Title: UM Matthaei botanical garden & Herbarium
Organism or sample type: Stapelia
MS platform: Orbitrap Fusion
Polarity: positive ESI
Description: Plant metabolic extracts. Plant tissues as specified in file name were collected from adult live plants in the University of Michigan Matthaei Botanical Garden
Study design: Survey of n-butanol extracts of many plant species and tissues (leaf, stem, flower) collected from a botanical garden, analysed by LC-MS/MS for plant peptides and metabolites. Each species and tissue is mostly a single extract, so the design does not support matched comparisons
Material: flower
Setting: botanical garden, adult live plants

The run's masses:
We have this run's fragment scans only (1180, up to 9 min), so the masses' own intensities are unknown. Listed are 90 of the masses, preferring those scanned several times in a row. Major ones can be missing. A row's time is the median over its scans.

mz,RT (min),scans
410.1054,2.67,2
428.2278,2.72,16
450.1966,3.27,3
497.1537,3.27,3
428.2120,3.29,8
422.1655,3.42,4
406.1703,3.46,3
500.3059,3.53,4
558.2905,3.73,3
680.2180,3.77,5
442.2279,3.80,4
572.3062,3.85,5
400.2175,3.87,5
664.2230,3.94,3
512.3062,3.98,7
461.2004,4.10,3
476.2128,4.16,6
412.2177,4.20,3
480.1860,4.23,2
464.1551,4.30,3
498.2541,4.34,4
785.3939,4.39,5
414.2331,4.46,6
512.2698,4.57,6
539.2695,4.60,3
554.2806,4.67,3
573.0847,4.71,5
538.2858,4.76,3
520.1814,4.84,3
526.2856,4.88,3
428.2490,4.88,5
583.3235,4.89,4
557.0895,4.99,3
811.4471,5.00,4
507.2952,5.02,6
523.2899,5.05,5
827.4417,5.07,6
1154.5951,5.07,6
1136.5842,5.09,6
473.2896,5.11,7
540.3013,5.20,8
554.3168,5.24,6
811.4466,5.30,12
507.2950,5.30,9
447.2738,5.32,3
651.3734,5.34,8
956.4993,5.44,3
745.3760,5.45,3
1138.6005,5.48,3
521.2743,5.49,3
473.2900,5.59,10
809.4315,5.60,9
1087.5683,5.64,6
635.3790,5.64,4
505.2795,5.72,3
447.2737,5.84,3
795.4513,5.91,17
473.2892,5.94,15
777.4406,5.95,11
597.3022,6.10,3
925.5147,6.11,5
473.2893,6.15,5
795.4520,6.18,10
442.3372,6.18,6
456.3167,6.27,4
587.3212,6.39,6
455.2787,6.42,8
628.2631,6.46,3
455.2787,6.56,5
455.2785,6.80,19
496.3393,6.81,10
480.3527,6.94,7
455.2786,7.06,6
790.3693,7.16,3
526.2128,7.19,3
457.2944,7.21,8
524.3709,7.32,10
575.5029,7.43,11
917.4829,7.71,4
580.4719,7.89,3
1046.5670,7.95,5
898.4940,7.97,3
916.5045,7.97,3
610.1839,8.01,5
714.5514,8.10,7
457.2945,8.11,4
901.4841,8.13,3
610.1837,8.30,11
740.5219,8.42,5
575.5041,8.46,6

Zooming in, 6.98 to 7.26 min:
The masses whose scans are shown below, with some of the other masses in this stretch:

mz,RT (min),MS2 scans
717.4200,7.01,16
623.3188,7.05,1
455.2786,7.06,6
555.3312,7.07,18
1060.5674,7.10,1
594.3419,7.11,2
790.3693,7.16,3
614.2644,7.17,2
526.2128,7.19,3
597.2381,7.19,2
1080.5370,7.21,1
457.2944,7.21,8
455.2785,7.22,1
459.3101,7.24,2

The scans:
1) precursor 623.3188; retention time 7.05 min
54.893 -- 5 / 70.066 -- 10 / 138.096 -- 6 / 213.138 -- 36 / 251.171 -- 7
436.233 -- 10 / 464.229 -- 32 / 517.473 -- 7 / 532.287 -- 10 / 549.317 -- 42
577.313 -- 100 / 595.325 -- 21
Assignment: Mass differences fit CO to 595.325, CH2O2 to 577.313, C2H2O3 to 549.317. Ranked ion formulas (unconfirmed): C31H47N2O11+, score 0.56. Under C31H47N2O11+: peaks explained: 595.325 C30H47N2O10+, 577.313 C30H45N2O9+, 549.317 C29H45N2O8+, 464.229 C24H34NO8+, 436.233 C23H34NO7+, 213.138 C14H17N2+, 70.066 C4H8N+.

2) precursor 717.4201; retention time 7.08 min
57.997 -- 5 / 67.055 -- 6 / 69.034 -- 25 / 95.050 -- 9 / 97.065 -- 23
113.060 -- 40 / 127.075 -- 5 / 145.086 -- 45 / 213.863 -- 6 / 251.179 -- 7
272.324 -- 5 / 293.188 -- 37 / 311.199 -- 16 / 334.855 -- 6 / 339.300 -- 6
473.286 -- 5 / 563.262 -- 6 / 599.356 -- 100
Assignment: Best ion formula, uncertain: C40H61O11+. Confidence 0.74.
Peak assignments: 599.356: C35H51O8+ | 251.179: C19H23+ | 145.086: C7H13O3+ | 127.075: C7H11O2+ | 113.060: C6H9O2+ | 97.065: C6H9O+ | 95.050: C6H7O+ | 69.034: C4H5O+ | 67.055: C5H7+

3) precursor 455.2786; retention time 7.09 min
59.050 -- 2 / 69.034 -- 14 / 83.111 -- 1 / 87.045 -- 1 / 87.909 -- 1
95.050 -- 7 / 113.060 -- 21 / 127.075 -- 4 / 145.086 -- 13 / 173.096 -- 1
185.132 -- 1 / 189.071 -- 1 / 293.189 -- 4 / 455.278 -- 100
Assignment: Best ion formula, uncertain: C28H39O5+. Confidence 0.85.
Peak assignments: 455.278: precursor | 293.189: C21H25O+ | 185.132: C14H17+ | 173.096: C12H13O+ | 145.086: C7H13O3+ | 127.075: C7H11O2+ | 113.060: C6H9O2+ | 95.050: C6H7O+ | 87.045: C4H7O2+ | 69.034: C4H5O+ | 59.050: C3H7O+

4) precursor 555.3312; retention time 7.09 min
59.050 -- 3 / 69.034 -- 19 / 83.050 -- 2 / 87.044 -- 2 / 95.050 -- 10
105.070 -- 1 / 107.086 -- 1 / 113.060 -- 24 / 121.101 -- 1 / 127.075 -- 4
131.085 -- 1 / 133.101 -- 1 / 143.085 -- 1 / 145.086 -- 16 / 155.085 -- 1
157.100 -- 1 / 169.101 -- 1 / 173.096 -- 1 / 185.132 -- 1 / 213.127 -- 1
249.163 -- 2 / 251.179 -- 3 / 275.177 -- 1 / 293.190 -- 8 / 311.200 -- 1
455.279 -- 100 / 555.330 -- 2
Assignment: Ranked ion formulas (unconfirmed): C33H47O7+, score 0.85. Under C33H47O7+: assigned product ions: 455.279 C28H39O5+, 293.190 C21H25O+, 145.086 C7H13O3+, 127.075 C7H11O2+, 113.060 C6H9O2+, 95.050 C6H7O+, 69.034 C4H5O+.

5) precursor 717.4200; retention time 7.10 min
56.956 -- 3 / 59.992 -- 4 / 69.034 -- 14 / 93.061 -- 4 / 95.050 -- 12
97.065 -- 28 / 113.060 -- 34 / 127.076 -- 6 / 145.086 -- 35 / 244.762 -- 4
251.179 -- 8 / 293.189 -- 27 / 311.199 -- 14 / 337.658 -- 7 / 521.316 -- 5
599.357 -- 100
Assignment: Best ion formula, uncertain: C40H61O11+. Confidence 0.74.
Peak assignments: 599.357: C35H51O8+ | 311.199: C21H27O2+ | 293.189: C21H25O+ | 251.179: C19H23+ | 145.086: C7H13O3+ | 127.076: C7H11O2+ | 113.060: C6H9O2+ | 97.065: C6H9O+ | 95.050: C6H7O+ | 69.034: C4H5O+

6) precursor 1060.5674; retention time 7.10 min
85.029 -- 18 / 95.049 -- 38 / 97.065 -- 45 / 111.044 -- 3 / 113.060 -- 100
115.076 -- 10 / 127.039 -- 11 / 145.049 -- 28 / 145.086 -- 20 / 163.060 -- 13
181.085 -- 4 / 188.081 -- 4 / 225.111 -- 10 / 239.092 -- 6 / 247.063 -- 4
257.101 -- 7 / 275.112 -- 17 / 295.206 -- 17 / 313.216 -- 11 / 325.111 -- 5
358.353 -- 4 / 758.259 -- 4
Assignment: Likely formula C52H82O21 ([M+NH4]+, ion C52H86NO21+). Confidence 0.96.
Peak assignments: 313.216: C21H29O2+ | 295.206: C21H27O+ | 275.112: C12H19O7+ | 257.101: C12H17O6+ | 239.092: C12H15O5+ | 163.060: C6H11O5+ | 145.086: C7H13O3+ | 145.049: C6H9O4+ | 127.039: C6H7O3+ | 115.076: C6H11O2+ | 113.060: C6H9O2+ | 97.065: C6H9O+ | 95.049: C6H7O+ | 85.029: C4H5O2+

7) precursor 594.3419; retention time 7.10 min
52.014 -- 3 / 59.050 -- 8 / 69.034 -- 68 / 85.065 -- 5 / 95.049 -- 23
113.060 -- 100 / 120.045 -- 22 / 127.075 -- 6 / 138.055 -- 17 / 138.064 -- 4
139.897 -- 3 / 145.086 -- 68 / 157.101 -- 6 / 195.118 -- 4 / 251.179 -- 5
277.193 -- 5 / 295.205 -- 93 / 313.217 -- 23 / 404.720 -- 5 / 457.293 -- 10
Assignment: Ranked ion formulas (unconfirmed): C35H48NO7+, score 0.62; C28H53NO10P+, score 0.22. Under C35H48NO7+: assigned product ions: 457.293 C28H41O5+, 313.217 C21H29O2+, 295.205 C21H27O+, 251.179 C19H23+, 157.101 C12H13+, 145.086 C7H13O3+, 138.055 C7H8NO2+, 127.075 C7H11O2+, 120.045 C7H6NO+, 113.060 C6H9O2+, 95.049 C6H7O+, 85.065 C5H9O+, 69.034 C4H5O+, 59.050 C3H7O+.

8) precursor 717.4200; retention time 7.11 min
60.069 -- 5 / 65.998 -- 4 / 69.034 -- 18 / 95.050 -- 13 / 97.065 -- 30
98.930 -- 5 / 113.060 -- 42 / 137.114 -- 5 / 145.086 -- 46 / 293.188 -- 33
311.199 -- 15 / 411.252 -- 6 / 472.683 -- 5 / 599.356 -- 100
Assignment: Best ion formula, uncertain: C40H61O11+. Confidence 0.74.
Peak assignments: 599.356: C35H51O8+ | 411.252: C26H35O4+ | 145.086: C7H13O3+ | 113.060: C6H9O2+ | 97.065: C6H9O+ | 95.050: C6H7O+ | 69.034: C4H5O+

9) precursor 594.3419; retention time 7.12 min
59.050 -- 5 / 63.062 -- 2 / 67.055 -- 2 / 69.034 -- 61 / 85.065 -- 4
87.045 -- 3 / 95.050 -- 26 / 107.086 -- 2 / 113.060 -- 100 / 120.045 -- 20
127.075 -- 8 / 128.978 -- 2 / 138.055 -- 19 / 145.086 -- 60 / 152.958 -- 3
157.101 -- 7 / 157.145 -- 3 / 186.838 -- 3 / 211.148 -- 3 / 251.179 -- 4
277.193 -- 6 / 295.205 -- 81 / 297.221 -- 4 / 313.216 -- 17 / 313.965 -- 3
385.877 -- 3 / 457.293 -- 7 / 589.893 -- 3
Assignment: Ranked ion formulas (unconfirmed): C35H48NO7+, score 0.62; C28H53NO10P+, score 0.17. Under C35H48NO7+: assigned ions: 457.293 C28H41O5+, 313.216 C21H29O2+, 297.221 C21H29O+, 295.205 C21H27O+, 251.179 C19H23+, 157.101 C12H13+, 145.086 C7H13O3+, 138.055 C7H8NO2+, 127.075 C7H11O2+, 120.045 C7H6NO+, 113.060 C6H9O2+, 95.050 C6H7O+, 85.065 C5H9O+, 69.034 C4H5O+, 59.050 C3H7O+.

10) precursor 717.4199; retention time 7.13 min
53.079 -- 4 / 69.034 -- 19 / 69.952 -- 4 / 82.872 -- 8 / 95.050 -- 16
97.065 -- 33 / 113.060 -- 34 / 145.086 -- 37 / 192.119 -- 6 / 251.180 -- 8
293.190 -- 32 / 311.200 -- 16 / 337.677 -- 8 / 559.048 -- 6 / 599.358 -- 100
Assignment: Best ion formula, uncertain: C40H61O11+. Confidence 0.74.
Peak assignments: 599.358: C35H51O8+ | 311.200: C21H27O2+ | 293.190: C21H25O+ | 251.180: C19H23+ | 145.086: C7H13O3+ | 113.060: C6H9O2+ | 97.065: C6H9O+ | 95.050: C6H7O+ | 69.034: C4H5O+

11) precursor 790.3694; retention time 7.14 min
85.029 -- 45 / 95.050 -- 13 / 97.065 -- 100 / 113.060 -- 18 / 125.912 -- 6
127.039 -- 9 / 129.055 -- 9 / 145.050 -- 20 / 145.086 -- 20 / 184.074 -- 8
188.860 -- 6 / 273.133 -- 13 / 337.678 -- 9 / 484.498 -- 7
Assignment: Small ions: 145.086 C7H13O3+, 129.055 C6H9O3+, 127.039 C6H7O3+, 113.060 C6H9O2+, 97.065 C6H9O+, 95.050 C6H7O+, 85.029 C4H5O2+.

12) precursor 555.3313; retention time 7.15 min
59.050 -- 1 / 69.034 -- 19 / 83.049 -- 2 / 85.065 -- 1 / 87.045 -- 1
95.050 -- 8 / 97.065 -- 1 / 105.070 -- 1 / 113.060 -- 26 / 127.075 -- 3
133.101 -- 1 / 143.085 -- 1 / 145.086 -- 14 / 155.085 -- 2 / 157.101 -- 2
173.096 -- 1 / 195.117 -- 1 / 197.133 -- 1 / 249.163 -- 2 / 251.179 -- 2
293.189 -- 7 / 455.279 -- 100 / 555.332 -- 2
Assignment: Best ion formula, uncertain: C33H47O7+. Another ion of the same compound would help confirm this. Confidence 0.69.
Peak assignments: 555.332: precursor | 455.279: C28H39O5+ | 293.189: C21H25O+ | 145.086: C7H13O3+ | 113.060: C6H9O2+ | 95.050: C6H7O+ | 69.034: C4H5O+

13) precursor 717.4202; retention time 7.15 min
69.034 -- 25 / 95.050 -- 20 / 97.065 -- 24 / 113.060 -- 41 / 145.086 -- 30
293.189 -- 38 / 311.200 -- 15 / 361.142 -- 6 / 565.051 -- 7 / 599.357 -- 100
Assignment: Best ion formula, uncertain: C40H61O11+. Confidence 0.74.
Peak assignments: 599.357: C35H51O8+ | 361.142: C23H21O4+ | 311.200: C21H27O2+ | 145.086: C7H13O3+ | 113.060: C6H9O2+ | 97.065: C6H9O+ | 95.050: C6H7O+ | 69.034: C4H5O+

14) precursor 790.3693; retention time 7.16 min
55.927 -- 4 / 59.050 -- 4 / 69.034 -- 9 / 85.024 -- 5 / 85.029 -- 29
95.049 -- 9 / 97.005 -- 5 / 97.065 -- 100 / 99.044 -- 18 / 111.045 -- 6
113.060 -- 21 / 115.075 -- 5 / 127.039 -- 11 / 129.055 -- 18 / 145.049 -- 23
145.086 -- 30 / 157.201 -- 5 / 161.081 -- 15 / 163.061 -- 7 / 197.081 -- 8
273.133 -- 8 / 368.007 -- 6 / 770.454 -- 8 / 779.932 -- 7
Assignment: Small ions: 129.055 C6H9O3+, 127.039 C6H7O3+, 111.045 C6H7O2+, 99.044 C5H7O2+, 97.065 C6H9O+, 95.049 C6H7O+, 85.029 C4H5O2+, 69.034 C4H5O+.

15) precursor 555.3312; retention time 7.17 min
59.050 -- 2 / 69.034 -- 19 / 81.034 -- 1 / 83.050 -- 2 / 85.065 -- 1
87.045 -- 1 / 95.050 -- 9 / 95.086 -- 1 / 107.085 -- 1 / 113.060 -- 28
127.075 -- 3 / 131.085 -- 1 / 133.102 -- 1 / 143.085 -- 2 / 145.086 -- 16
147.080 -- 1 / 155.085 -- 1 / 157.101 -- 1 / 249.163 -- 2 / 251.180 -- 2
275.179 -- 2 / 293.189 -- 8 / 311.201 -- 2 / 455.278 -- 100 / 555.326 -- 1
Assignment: Best ion formula, uncertain: C33H47O7+. Another ion of the same compound would help confirm this. Confidence 0.78.
Peak assignments: 555.326: precursor | 455.278: C28H39O5+ | 293.189: C21H25O+ | 145.086: C7H13O3+ | 113.060: C6H9O2+ | 95.050: C6H7O+ | 69.034: C4H5O+

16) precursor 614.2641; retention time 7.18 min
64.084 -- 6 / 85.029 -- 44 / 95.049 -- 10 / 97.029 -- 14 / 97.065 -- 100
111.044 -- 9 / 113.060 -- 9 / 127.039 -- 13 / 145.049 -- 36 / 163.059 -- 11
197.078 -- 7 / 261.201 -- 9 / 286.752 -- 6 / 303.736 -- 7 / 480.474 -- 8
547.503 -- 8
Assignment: Small ions: 111.044 C6H7O2+, 97.065 C6H9O+, 97.029 C5H5O2+, 95.049 C6H7O+, 85.029 C4H5O2+.

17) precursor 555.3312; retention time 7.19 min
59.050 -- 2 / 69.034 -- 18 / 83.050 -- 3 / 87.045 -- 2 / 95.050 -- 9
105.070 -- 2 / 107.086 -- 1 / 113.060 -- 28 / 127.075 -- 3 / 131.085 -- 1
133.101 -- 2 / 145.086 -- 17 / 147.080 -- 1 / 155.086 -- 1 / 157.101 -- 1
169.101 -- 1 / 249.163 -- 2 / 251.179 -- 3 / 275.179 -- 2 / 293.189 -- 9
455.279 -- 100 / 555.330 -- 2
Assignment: Best ion formula, uncertain: C33H47O7+. Another ion of the same compound would help confirm this. Confidence 0.71.
Peak assignments: 555.330: precursor | 455.279: C28H39O5+ | 293.189: C21H25O+ | 145.086: C7H13O3+ | 113.060: C6H9O2+ | 95.050: C6H7O+ | 69.034: C4H5O+

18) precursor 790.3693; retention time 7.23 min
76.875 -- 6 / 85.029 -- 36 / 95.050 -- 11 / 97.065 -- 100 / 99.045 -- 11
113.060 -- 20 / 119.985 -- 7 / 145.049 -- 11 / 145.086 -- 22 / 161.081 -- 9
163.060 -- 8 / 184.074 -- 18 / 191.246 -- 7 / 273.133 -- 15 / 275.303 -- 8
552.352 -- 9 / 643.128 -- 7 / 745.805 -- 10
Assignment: Small ions: 145.086 C7H13O3+, 113.060 C6H9O2+, 99.045 C5H7O2+, 97.065 C6H9O+, 95.050 C6H7O+, 85.029 C4H5O2+.

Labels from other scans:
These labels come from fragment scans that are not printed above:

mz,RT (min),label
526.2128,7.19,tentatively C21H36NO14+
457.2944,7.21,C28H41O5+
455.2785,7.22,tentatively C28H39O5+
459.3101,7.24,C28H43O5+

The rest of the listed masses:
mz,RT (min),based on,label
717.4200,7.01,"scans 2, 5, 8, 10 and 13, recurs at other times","tentatively C40H61O11+ (perhaps background, or a peak's tail)"
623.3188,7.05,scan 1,unassigned
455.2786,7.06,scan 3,tentatively C28H39O5+
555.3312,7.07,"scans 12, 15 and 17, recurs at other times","tentatively C33H47O7+ (perhaps background, or a peak's tail)"
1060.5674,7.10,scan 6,probably C52H82O21 [M+NH4]+
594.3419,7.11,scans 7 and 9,unassigned
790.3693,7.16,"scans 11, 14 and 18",unassigned
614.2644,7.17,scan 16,unassigned
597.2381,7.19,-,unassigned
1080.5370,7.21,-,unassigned